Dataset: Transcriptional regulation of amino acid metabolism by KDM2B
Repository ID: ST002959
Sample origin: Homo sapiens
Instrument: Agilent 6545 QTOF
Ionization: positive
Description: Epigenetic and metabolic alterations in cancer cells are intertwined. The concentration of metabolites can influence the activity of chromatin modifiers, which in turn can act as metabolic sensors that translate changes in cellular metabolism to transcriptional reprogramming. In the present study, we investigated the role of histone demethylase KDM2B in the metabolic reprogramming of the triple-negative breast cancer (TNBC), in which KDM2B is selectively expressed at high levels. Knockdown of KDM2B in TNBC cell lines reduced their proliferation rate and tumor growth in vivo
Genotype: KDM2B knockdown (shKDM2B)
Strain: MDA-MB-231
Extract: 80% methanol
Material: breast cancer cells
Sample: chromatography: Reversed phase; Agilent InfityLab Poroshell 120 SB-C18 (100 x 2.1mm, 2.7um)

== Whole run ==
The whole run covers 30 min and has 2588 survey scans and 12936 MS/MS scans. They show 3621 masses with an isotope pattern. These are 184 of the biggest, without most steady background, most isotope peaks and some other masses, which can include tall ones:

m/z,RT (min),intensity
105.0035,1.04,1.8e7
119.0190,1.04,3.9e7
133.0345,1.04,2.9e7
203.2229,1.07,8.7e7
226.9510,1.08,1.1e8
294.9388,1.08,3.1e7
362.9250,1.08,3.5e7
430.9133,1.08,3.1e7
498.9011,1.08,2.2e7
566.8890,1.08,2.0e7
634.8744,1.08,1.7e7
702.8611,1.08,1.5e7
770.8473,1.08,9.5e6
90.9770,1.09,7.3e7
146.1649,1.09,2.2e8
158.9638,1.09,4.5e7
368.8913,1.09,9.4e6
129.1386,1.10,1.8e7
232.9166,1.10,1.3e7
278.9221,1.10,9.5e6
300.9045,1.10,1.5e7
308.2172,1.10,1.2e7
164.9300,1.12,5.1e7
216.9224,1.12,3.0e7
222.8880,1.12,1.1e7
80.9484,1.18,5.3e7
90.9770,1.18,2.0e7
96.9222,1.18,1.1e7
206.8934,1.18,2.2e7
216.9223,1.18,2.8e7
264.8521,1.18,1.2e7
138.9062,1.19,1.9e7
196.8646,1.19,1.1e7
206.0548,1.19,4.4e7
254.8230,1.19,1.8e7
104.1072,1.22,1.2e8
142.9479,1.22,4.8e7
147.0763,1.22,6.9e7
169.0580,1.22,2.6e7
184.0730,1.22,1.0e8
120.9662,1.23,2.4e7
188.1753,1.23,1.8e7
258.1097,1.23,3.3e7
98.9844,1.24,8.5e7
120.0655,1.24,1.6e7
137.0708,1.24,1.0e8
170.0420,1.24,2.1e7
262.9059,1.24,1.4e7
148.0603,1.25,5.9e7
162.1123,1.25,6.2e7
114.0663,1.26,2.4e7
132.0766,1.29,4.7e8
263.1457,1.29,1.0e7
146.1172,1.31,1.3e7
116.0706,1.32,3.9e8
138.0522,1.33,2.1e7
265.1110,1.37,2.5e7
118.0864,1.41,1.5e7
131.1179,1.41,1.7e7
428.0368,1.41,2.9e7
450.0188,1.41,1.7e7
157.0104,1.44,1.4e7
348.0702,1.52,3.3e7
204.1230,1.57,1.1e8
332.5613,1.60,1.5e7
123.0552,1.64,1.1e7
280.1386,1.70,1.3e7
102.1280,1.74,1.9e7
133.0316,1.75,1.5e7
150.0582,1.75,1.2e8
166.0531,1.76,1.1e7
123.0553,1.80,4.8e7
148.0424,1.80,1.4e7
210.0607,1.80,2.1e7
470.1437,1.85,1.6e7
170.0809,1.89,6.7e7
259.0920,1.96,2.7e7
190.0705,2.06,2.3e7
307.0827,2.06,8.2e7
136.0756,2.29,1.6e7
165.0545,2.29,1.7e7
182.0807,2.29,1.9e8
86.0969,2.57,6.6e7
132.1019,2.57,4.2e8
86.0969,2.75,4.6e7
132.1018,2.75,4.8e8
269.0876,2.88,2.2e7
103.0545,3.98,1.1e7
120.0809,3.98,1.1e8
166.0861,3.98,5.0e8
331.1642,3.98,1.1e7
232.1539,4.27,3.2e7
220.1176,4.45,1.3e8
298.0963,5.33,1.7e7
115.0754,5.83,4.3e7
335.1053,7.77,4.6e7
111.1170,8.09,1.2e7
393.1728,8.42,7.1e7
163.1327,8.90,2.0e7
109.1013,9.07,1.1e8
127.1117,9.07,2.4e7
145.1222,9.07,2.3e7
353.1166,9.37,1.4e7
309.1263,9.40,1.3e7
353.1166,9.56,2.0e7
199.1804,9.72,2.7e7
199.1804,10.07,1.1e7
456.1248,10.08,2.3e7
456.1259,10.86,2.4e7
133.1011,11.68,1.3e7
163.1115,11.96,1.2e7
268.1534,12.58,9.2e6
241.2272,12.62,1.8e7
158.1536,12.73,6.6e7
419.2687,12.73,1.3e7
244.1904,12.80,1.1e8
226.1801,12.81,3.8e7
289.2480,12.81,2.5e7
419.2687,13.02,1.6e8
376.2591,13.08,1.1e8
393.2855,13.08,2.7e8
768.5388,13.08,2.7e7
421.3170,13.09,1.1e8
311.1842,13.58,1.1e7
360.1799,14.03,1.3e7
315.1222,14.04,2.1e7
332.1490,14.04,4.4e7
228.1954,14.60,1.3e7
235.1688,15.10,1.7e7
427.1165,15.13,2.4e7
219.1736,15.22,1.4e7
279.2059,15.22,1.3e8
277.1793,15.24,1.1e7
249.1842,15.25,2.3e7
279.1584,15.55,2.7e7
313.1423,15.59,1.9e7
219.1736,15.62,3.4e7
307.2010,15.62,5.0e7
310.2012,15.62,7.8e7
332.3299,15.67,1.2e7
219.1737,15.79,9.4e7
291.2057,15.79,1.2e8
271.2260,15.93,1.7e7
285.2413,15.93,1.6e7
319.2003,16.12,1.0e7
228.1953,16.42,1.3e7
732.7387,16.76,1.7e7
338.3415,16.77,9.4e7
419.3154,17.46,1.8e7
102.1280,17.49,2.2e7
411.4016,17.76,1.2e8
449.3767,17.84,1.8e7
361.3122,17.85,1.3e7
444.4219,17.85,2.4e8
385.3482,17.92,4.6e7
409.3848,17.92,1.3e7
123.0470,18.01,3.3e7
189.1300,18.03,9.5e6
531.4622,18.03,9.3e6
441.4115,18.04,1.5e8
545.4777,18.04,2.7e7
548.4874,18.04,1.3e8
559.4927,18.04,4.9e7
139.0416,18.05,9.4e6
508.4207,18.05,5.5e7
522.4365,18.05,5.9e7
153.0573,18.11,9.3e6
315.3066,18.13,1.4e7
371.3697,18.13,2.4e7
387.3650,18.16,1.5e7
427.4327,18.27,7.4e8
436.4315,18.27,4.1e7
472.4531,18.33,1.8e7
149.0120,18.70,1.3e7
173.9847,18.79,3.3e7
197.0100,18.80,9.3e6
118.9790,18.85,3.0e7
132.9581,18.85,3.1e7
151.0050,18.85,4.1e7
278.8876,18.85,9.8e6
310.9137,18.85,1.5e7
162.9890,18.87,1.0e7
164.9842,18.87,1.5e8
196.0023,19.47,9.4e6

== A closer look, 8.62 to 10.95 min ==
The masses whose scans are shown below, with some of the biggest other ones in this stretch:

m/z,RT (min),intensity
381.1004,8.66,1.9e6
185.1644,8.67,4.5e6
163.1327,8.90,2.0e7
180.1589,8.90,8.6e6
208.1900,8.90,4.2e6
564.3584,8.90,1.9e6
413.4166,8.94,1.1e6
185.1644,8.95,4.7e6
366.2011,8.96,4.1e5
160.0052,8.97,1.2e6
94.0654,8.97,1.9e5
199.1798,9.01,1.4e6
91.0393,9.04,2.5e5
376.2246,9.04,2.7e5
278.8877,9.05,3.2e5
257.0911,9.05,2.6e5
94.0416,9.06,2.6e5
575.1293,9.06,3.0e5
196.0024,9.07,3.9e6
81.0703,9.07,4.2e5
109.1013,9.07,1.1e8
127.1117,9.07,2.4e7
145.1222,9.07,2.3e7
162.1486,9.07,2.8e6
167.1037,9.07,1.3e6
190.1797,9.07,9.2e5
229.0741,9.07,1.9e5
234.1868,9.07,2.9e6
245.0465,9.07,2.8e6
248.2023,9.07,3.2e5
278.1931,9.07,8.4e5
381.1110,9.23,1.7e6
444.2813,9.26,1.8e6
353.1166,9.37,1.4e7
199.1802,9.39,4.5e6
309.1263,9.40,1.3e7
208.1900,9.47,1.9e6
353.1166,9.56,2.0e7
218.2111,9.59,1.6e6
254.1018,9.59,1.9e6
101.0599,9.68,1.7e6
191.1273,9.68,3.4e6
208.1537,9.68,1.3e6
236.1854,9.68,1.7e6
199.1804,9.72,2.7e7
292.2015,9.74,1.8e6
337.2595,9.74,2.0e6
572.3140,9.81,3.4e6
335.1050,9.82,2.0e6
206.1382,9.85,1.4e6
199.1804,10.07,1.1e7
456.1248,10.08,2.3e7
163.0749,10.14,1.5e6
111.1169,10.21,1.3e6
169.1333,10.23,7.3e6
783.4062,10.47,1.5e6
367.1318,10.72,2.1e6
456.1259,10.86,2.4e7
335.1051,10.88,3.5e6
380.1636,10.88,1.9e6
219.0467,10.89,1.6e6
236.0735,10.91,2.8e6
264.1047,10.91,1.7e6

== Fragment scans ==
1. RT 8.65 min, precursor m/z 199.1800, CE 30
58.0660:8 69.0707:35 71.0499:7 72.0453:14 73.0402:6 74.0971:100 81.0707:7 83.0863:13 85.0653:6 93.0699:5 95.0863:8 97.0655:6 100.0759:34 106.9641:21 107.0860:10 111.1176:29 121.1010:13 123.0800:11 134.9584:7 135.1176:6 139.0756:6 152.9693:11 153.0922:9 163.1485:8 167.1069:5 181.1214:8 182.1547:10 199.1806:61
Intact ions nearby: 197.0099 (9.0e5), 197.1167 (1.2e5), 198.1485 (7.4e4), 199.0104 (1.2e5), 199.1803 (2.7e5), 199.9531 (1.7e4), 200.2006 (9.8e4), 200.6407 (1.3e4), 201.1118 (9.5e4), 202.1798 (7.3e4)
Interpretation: Likely formula C11H22N2O ([M+H]+, ion C11H23N2O+). (p = 0.93). Likely class: Organic carbonic acids and derivatives.
Possible structures for C11H22N2O [M+H]+ (probability):
  16% 3-cyclohexyl-1,1-diethylurea, CCN(CC)C(=O)NC1CCCCC1
  84% other
Peak assignments:
  m/z 199.1806 C11H23N2O+ (precursor)
  m/z 182.1547 C11H20NO+ loss of NH3
  m/z 135.1176 C10H15+
  m/z 121.1010 C9H13+
  m/z 111.1176 C8H15+ loss of C3H8N2O
  m/z 107.0860 C8H11+
  m/z 100.0759 C5H10NO+ loss of C6H13N
  m/z 97.0655 C6H9O+
  m/z 95.0863 C7H11+
  m/z 93.0699 C7H9+
  m/z 85.0653 C5H9O+
  m/z 83.0863 C6H11+
  m/z 81.0707 C6H9+
  m/z 74.0971 C4H12N+
  m/z 73.0402 C2H5N2O+
  m/z 72.0453 C3H6NO+
  m/z 71.0499 C4H7O+
  m/z 69.0707 C5H9+
  m/z 58.0660 C3H8N+

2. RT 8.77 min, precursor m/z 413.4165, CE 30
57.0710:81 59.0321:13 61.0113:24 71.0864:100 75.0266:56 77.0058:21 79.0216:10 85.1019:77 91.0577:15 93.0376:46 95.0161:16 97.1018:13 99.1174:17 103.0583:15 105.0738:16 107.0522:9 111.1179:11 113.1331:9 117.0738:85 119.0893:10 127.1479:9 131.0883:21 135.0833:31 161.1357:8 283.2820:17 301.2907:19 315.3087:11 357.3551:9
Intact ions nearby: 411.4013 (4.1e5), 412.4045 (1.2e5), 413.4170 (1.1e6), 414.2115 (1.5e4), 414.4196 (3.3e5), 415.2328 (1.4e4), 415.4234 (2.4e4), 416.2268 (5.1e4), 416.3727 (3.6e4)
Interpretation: Low-mass fragments fit 127.1479 C9H19+, 113.1331 C8H17+, 111.1179 C8H15+, 99.1174 C7H15+, 97.1018 C7H13+, 85.1019 C6H13+, 71.0864 C5H11+. No confident formula. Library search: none.

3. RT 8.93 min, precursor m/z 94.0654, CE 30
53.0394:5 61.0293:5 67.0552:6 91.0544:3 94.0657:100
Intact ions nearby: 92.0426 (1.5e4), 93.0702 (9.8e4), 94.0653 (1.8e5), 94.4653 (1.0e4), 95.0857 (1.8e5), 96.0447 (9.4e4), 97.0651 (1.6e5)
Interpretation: Best ion formula, uncertain: C6H8N+. This scan alone may not settle the call. (p = 0.87).
Peak assignments:
  m/z 94.0657 C6H8N+ (precursor)
  m/z 67.0552 C5H7+ loss of HCN
  m/z 53.0394 C4H5+ loss of C2H3N

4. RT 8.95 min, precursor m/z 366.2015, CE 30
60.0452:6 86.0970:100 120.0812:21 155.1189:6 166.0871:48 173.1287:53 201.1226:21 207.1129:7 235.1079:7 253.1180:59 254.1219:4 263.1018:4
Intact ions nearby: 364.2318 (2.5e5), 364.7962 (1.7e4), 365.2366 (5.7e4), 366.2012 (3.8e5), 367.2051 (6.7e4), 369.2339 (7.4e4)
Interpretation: Likely formula C18H27N3O5 ([M+H]+, ion C18H28N3O5+). (p = 0.96). Likely class: Polypeptides.
Possible structures for C18H27N3O5 [M+H]+ (probability):
  50% Ile-Ser-Phe, CCC(C)C(N)C(=O)NC(CO)C(=O)NC(Cc1ccccc1)C(=O)O
  12% Leu-Ser-Phe, CC(C)CC(N)C(=O)NC(CO)C(=O)NC(Cc1ccccc1)C(=O)O
  38% other
Peak assignments:
  m/z 253.1180 C12H17N2O4+
  m/z 235.1079 C12H15N2O3+
  m/z 207.1129 C11H15N2O2+
  m/z 173.1287 C8H17N2O2+
  m/z 166.0871 C9H12NO2+
  m/z 155.1189 C8H15N2O+
  m/z 120.0812 C8H10N+
  m/z 86.0970 C5H12N+
  m/z 60.0452 C2H6NO+

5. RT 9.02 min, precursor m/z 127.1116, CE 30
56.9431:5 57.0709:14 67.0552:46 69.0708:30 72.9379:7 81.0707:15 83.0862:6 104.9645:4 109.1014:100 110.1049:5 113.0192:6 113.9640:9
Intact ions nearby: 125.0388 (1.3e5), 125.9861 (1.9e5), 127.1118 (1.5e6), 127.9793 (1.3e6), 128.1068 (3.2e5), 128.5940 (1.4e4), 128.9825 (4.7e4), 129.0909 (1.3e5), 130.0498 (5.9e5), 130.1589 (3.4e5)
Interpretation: Likely formula C8H14O ([M+H]+, ion C8H15O+). (p = 0.95). Likely class: Organooxygen compounds.
Possible structures for C8H14O [M+H]+ (probability):
  26% sulcatone, CC(=O)CCC=C(C)C
  5% 5-Octen-2-one, CCC=CCCC(C)=O
  4% 3,5-dimethylcyclohexanone, CC1CC(=O)CC(C)C1
  3% 5-Methyl-5-hepten-2-one, CC=C(C)CCC(C)=O
  62% other
Peak assignments:
  m/z 109.1014 C8H13+ loss of H2O
  m/z 83.0862 C6H11+ loss of C2H4O
  m/z 81.0707 C6H9+ loss of C2H6O
  m/z 69.0708 C5H9+ loss of C3H6O
  m/z 67.0552 C5H7+ loss of C3H8O
  m/z 57.0709 C4H9+ loss of C4H6O

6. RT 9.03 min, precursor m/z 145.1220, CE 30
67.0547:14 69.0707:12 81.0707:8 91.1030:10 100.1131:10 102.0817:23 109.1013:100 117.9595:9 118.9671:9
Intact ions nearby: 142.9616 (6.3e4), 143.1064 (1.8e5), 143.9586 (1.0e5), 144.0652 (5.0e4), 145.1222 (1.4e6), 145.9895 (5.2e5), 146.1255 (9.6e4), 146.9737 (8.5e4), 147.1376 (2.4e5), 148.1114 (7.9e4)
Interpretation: Likely formula C8H16O2 ([M+H]+, ion C8H17O2+). (p = 0.97).
Possible structures for C8H16O2 [M+H]+ (probability):
  5% octanoate, CCCCCCCC(=O)O
  4% 8-Hydroxy-2-octanone, CC(=O)CCCCCCO
  4% 6-hydroxy-6-methylheptan-2-one, CC(=O)CCCC(C)(C)O
  4% 2,2-dimethylcyclohexane-1,4-diol, CC1(C)CC(O)CCC1O
  3% 1,4-cyclohexanedimethanol, OCC1CCC(CO)CC1
  80% other
Peak assignments:
  m/z 109.1013 C8H13+ loss of 2 H2O
  m/z 81.0707 C6H9+
  m/z 69.0707 C5H9+ loss of C3H8O2
  m/z 67.0547 C5H7+

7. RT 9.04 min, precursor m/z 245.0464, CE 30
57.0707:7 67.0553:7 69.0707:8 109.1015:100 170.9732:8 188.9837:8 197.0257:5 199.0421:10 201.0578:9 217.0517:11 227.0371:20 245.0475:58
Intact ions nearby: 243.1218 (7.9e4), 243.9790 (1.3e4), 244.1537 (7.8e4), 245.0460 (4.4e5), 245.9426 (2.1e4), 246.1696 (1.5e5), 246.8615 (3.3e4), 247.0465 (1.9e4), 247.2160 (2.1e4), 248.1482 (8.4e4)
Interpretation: Losses from the precursor: H2O to 227.0371, CO to 217.0517, CH2O2 to 199.0421. Low-mass fragments fit 109.1015 C8H13+. Candidate ion formulas, none certain: C10H13O5S+, score 0.10. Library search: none.

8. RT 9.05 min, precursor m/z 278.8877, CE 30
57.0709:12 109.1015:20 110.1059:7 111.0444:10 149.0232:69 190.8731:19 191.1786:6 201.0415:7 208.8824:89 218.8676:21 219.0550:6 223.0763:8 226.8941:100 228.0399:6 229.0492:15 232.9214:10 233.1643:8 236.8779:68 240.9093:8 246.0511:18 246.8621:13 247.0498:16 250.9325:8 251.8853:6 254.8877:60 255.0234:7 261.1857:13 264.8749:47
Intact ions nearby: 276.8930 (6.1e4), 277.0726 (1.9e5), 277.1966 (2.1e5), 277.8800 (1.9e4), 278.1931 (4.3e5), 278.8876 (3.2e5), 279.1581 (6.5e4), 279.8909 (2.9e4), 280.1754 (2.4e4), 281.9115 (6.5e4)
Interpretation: Reads as inorganic or metal-containing ion. (p = 0.80) The spectrum may be mixed.

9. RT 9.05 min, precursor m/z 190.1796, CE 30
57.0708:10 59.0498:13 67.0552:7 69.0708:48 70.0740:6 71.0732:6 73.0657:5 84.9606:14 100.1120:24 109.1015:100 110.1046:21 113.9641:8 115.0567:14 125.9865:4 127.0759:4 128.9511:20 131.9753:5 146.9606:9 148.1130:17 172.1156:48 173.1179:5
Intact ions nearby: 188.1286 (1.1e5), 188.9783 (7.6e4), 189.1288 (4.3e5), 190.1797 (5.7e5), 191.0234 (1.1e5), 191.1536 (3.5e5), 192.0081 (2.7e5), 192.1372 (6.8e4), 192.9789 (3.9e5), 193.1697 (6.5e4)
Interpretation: Composition C10H24NO2+; not identified further. (p = 0.99).
Peak assignments:
  m/z 109.1015 C8H13+
  m/z 73.0657 C4H9O+
  m/z 69.0708 C5H9+
  m/z 67.0552 C5H7+
  m/z 59.0498 C3H7O+
  m/z 57.0708 C4H9+

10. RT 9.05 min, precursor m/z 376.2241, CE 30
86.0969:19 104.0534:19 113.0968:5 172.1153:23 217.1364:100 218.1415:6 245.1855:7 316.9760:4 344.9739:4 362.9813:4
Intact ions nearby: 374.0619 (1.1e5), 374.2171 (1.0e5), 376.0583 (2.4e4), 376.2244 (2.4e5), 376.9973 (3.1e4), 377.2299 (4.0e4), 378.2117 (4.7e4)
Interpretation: Candidate ion formulas, none certain: C18H35NO5P+, score 0.50. The first would be C18H34NO5P as [M+H]+. If C18H35NO5P+: fragments: 113.0968 C7H13O+, 86.0969 C5H12N+. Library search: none.

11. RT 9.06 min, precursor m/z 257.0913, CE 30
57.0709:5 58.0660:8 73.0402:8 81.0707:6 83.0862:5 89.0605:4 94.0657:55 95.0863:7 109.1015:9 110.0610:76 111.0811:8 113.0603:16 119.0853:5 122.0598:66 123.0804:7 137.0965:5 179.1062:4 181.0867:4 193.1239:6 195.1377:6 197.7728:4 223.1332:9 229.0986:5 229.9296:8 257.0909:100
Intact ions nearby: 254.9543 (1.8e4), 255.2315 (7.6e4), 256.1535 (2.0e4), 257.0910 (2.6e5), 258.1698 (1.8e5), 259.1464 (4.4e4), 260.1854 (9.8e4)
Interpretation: Candidate ion formulas, none certain: C14H13N2O3+, score 0.72. The first would be C14H12N2O3 as [M+H]+. If C14H13N2O3+: assigned ions: 229.0986 C13H13N2O2+, 122.0598 C7H8NO+, 113.0603 C6H9O2+, 110.0610 C6H8NO+, 94.0657 C6H8N+, 81.0707 C6H9+, 73.0402 C2H5N2O+. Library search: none.

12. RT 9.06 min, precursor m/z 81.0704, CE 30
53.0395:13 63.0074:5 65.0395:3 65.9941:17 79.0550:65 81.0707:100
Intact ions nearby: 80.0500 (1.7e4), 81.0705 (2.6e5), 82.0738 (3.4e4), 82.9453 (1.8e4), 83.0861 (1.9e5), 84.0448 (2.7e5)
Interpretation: Elutes with scan 5, which has this ion among its fragments, so it may be a piece broken off in the ion source. Going by this scan only: Losses from the precursor: C2H4 to 53.0395. Low-mass fragments fit 79.0550 C6H7+, 65.0395 C5H5+. No confident formula. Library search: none.

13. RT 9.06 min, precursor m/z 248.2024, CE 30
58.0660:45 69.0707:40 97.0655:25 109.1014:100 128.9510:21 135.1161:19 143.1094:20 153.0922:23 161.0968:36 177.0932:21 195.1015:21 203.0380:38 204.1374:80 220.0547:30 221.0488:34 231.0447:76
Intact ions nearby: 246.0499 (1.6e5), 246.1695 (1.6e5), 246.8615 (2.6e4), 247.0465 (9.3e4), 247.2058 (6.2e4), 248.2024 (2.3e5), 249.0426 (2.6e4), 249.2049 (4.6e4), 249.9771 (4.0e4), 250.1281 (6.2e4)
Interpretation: Low-mass fragments fit 109.1014 C8H13+, 97.0655 C6H9O+, 69.0707 C5H9+, 58.0660 C3H8N+. No confident formula. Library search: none.

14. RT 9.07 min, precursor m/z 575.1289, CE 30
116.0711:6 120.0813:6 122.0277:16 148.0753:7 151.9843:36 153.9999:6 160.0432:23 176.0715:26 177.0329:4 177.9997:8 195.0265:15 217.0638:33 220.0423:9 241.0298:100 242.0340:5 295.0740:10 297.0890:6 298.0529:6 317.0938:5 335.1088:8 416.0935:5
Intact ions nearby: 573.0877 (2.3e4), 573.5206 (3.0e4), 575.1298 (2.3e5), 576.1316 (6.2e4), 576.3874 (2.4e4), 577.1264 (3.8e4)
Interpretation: Tentatively CC1(C)SC(C(NC(=O)Cc2ccccc2)C(=O)NC(CSSCC(N)C(=O)O)C(=O)O)NC1C(=O)O or a related isomer (C22H30N4O8S3, [M+H]+). (p = 0.52). Likely class: Carboxylic acids and derivatives.
Possible structures for C22H30N4O8S3 [M+H]+ (probability):
  48% CC1(C)SC(C(NC(=O)Cc2ccccc2)C(=O)NC(CSSCC(N)C(=O)O)C(=O)O)NC1C(=O)O
  52% other
Peak assignments:
  m/z 177.0329 C5H9N2O3S+
  m/z 176.0715 C10H10NO2+
  m/z 160.0432 C6H10NO2S+
  m/z 153.9999 C3H8NO2S2+
  m/z 151.9843 C3H6NO2S2+
  m/z 148.0753 C9H10NO+
  m/z 122.0277 C3H8NO2S+
  m/z 120.0813 C8H10N+
  m/z 116.0711 C5H10NO2+

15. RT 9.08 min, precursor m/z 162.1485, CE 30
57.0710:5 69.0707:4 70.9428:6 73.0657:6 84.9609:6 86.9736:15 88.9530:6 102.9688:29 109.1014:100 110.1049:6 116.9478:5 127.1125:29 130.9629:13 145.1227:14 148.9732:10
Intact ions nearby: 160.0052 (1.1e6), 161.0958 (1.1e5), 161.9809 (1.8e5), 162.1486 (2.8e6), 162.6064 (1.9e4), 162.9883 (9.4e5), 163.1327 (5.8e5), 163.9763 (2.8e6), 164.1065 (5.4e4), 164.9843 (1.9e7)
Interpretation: Comes out with scan 6, and together they fit one molecule, C8H16O2, as [M+H]+ there and [M+NH4]+ here. The ion is then C8H20NO2+.
Peak assignments:
  m/z 145.1227 C8H17O2+ loss of NH3
  m/z 127.1125 C8H15O+ loss of H2O + NH3
  m/z 109.1014 C8H13+ loss of 2 H2O + NH3
  m/z 73.0657 C4H9O+ loss of C4H11NO
  m/z 69.0707 C5H9+
  m/z 57.0710 C4H9+

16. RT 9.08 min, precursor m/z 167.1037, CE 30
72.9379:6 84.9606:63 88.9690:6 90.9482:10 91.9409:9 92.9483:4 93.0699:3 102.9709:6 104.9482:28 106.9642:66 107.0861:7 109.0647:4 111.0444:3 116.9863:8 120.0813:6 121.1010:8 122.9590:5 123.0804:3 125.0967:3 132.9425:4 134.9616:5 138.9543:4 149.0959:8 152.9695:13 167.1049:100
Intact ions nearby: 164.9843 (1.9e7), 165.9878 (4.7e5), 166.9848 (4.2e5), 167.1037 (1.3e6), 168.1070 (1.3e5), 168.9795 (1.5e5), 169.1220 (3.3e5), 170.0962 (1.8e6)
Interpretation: Elutes with scan 6, and the two masses fit one molecule, C8H16O2, as [M+H]+ there and [M+Na]+ here. That would make the ion C8H16NaO2+.

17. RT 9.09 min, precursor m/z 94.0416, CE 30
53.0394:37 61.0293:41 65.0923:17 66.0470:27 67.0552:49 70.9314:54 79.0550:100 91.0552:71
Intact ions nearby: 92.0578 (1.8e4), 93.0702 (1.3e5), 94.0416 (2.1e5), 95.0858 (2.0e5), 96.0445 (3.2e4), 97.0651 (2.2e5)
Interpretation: Losses from the precursor: CO to 66.0470. Low-mass fragments fit 53.0394 C4H5+. No confident formula. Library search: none.

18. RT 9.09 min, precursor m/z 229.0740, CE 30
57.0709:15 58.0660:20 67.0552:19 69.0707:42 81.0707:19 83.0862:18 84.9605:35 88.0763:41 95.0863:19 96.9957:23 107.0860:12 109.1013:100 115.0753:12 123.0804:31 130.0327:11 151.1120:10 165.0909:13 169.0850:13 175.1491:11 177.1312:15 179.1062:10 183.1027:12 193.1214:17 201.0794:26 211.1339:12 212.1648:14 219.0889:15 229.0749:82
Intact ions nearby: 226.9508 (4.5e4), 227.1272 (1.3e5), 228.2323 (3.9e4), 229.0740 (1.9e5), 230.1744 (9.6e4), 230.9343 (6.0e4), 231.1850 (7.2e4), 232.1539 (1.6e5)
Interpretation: Losses from the precursor: CO to 201.0794. Low-mass fragments fit 109.1013 C8H13+, 107.0860 C8H11+, 95.0863 C7H11+, 88.0763 C4H10NO+, 83.0862 C6H11+, 81.0707 C6H9+, 69.0707 C5H9+, 58.0660 C3H8N+. Candidate ion formulas, none certain: C10H14ClN2O2+, score 0.11. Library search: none.

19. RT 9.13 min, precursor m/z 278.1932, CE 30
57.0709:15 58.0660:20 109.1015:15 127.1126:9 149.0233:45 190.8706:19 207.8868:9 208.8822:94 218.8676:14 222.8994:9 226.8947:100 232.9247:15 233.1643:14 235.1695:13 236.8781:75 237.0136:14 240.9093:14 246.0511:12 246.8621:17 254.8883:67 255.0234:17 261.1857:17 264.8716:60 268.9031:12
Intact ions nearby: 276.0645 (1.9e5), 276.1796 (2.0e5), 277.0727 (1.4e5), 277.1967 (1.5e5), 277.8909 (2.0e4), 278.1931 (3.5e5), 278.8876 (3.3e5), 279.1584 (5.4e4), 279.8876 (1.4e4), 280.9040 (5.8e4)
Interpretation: Low-mass fragments fit 109.1015 C8H13+, 58.0660 C3H8N+. No confident formula. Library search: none.

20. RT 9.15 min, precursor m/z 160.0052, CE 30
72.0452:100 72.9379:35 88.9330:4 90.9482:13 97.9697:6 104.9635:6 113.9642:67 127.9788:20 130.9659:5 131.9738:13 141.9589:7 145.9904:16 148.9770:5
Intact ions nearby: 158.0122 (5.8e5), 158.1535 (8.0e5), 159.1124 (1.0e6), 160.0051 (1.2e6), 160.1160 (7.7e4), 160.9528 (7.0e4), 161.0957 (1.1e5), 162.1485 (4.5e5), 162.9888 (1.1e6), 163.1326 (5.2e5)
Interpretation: Reads as inorganic or metal-containing ion. (p = 0.80)

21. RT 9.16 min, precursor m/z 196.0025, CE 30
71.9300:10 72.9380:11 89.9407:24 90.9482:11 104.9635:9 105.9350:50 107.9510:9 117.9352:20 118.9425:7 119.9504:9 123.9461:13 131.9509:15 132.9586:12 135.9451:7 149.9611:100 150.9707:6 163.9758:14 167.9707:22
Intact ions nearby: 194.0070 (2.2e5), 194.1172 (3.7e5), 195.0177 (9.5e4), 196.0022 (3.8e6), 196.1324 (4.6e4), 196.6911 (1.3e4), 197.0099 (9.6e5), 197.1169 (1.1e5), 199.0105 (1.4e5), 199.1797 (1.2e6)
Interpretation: Reads as inorganic or metal-containing ion. (p = 0.80)

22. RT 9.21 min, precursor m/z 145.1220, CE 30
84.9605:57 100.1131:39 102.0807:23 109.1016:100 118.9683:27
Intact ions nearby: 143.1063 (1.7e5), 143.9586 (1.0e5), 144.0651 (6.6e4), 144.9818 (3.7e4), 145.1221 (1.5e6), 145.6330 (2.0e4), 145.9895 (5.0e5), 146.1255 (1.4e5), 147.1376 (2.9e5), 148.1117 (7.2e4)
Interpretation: Likely formula C8H16O2 ([M+H]+, ion C8H17O2+). Much of the strong signal is not assigned to this ion.

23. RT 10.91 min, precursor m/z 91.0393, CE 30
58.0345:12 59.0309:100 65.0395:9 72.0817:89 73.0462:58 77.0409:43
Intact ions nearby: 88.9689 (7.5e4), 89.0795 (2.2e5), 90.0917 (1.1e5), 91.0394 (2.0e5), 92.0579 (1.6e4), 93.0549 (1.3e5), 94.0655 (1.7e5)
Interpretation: No confident formula. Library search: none.

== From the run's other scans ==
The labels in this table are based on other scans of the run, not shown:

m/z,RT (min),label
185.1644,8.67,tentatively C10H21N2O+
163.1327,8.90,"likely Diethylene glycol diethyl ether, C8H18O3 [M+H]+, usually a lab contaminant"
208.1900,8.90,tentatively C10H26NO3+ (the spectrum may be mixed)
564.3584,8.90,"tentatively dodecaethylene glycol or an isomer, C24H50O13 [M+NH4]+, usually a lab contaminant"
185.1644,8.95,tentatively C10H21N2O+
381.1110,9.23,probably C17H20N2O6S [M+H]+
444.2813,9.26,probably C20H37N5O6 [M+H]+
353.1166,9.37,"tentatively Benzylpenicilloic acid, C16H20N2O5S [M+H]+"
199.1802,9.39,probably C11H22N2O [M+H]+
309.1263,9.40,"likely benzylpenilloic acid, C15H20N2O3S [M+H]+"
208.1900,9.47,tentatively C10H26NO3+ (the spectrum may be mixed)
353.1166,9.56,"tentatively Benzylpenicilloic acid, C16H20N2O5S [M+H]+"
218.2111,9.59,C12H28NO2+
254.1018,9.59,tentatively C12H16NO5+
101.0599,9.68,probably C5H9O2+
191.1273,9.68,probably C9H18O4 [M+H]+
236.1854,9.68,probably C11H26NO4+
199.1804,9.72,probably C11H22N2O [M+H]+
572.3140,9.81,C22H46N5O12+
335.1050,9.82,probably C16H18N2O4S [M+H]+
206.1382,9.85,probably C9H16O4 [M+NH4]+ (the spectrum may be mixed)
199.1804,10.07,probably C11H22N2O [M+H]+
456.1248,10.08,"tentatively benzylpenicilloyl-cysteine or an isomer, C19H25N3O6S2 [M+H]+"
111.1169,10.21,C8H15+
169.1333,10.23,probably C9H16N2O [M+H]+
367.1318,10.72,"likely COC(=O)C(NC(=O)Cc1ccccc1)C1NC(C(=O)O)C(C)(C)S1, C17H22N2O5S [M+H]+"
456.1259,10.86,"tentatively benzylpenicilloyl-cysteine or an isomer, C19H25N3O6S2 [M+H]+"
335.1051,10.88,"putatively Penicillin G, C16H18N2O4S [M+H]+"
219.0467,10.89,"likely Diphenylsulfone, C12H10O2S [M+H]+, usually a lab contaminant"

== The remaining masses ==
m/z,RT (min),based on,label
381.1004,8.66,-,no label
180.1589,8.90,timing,"probably [M+NH4]+ of the molecule that gives 163.1327 (likely Diethylene glycol diethyl ether), usually a lab contaminant"
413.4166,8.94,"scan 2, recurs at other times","no label (perhaps background, or a peak's tail)"
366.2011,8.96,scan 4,probably C18H27N3O5 [M+H]+
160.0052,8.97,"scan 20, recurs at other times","probably an inorganic or metal-containing ion (perhaps background, or a peak's tail)"
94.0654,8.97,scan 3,tentatively C6H8N+
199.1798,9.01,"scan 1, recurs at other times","probably C11H22N2O [M+H]+ (perhaps background, or a peak's tail)"
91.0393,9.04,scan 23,no label
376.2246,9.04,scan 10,no label
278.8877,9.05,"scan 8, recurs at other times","probably an inorganic or metal-containing ion (perhaps background, or a peak's tail)"
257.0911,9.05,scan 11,no label
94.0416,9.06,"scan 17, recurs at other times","no label (perhaps background, or a peak's tail)"
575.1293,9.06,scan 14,"tentatively CC1(C)SC(C(NC(=O)Cc2ccccc2)C(=O)NC(CSSCC(N)C(=O)O)C(=O)O)NC1C(=O)O or an isomer, C22H30N4O8S3 [M+H]+"
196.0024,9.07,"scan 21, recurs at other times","probably an inorganic or metal-containing ion (perhaps background, or a peak's tail)"
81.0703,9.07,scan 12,no label
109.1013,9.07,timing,probably [M+H-2H2O]+ of the molecule that gives 145.1222 (C8H16O2)
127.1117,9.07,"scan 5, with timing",probably [M+H-H2O]+ of the molecule that gives 145.1222 (C8H16O2)
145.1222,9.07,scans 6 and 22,probably C8H16O2 [M+H]+
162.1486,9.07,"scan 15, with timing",probably [M+NH4]+ of the molecule that gives 145.1222 (C8H16O2)
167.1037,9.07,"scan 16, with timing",probably [M+Na]+ of the molecule that gives 145.1222 (C8H16O2)
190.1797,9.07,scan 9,C10H24NO2+
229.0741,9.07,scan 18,no label
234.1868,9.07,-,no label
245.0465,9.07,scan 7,no label
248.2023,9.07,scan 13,no label
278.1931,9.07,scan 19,no label
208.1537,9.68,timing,probably [M+NH4]+ of the molecule that gives 191.1273 (C9H18O4)
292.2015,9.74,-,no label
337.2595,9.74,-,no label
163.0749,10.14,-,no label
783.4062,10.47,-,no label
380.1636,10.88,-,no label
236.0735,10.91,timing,"probably [M+NH4]+ of the molecule that gives 219.0467 (likely Diphenylsulfone), usually a lab contaminant"
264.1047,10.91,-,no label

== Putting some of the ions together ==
- At 8.90 min, 2 masses probably come from one molecule, likely Diethylene glycol diethyl ether (C8H18O3), usually a lab contaminant: 163.1327 [M+H]+ and 180.1589 [M+NH4]+.
- At 9.07 min, 5 masses probably come from one molecule, C8H16O2: 145.1222 [M+H]+, 167.1037 [M+Na]+, 162.1486 [M+NH4]+, 127.1117 [M+H-H2O]+ and 109.1013 [M+H-2H2O]+.
- At 9.68 min, 2 masses probably come from one molecule, C9H18O4: 191.1273 [M+H]+ and 208.1537 [M+NH4]+.
- At 10.89 min, 2 masses probably come from one molecule, likely Diphenylsulfone (C12H10O2S), usually a lab contaminant: 219.0467 [M+H]+ and 236.0735 [M+NH4]+.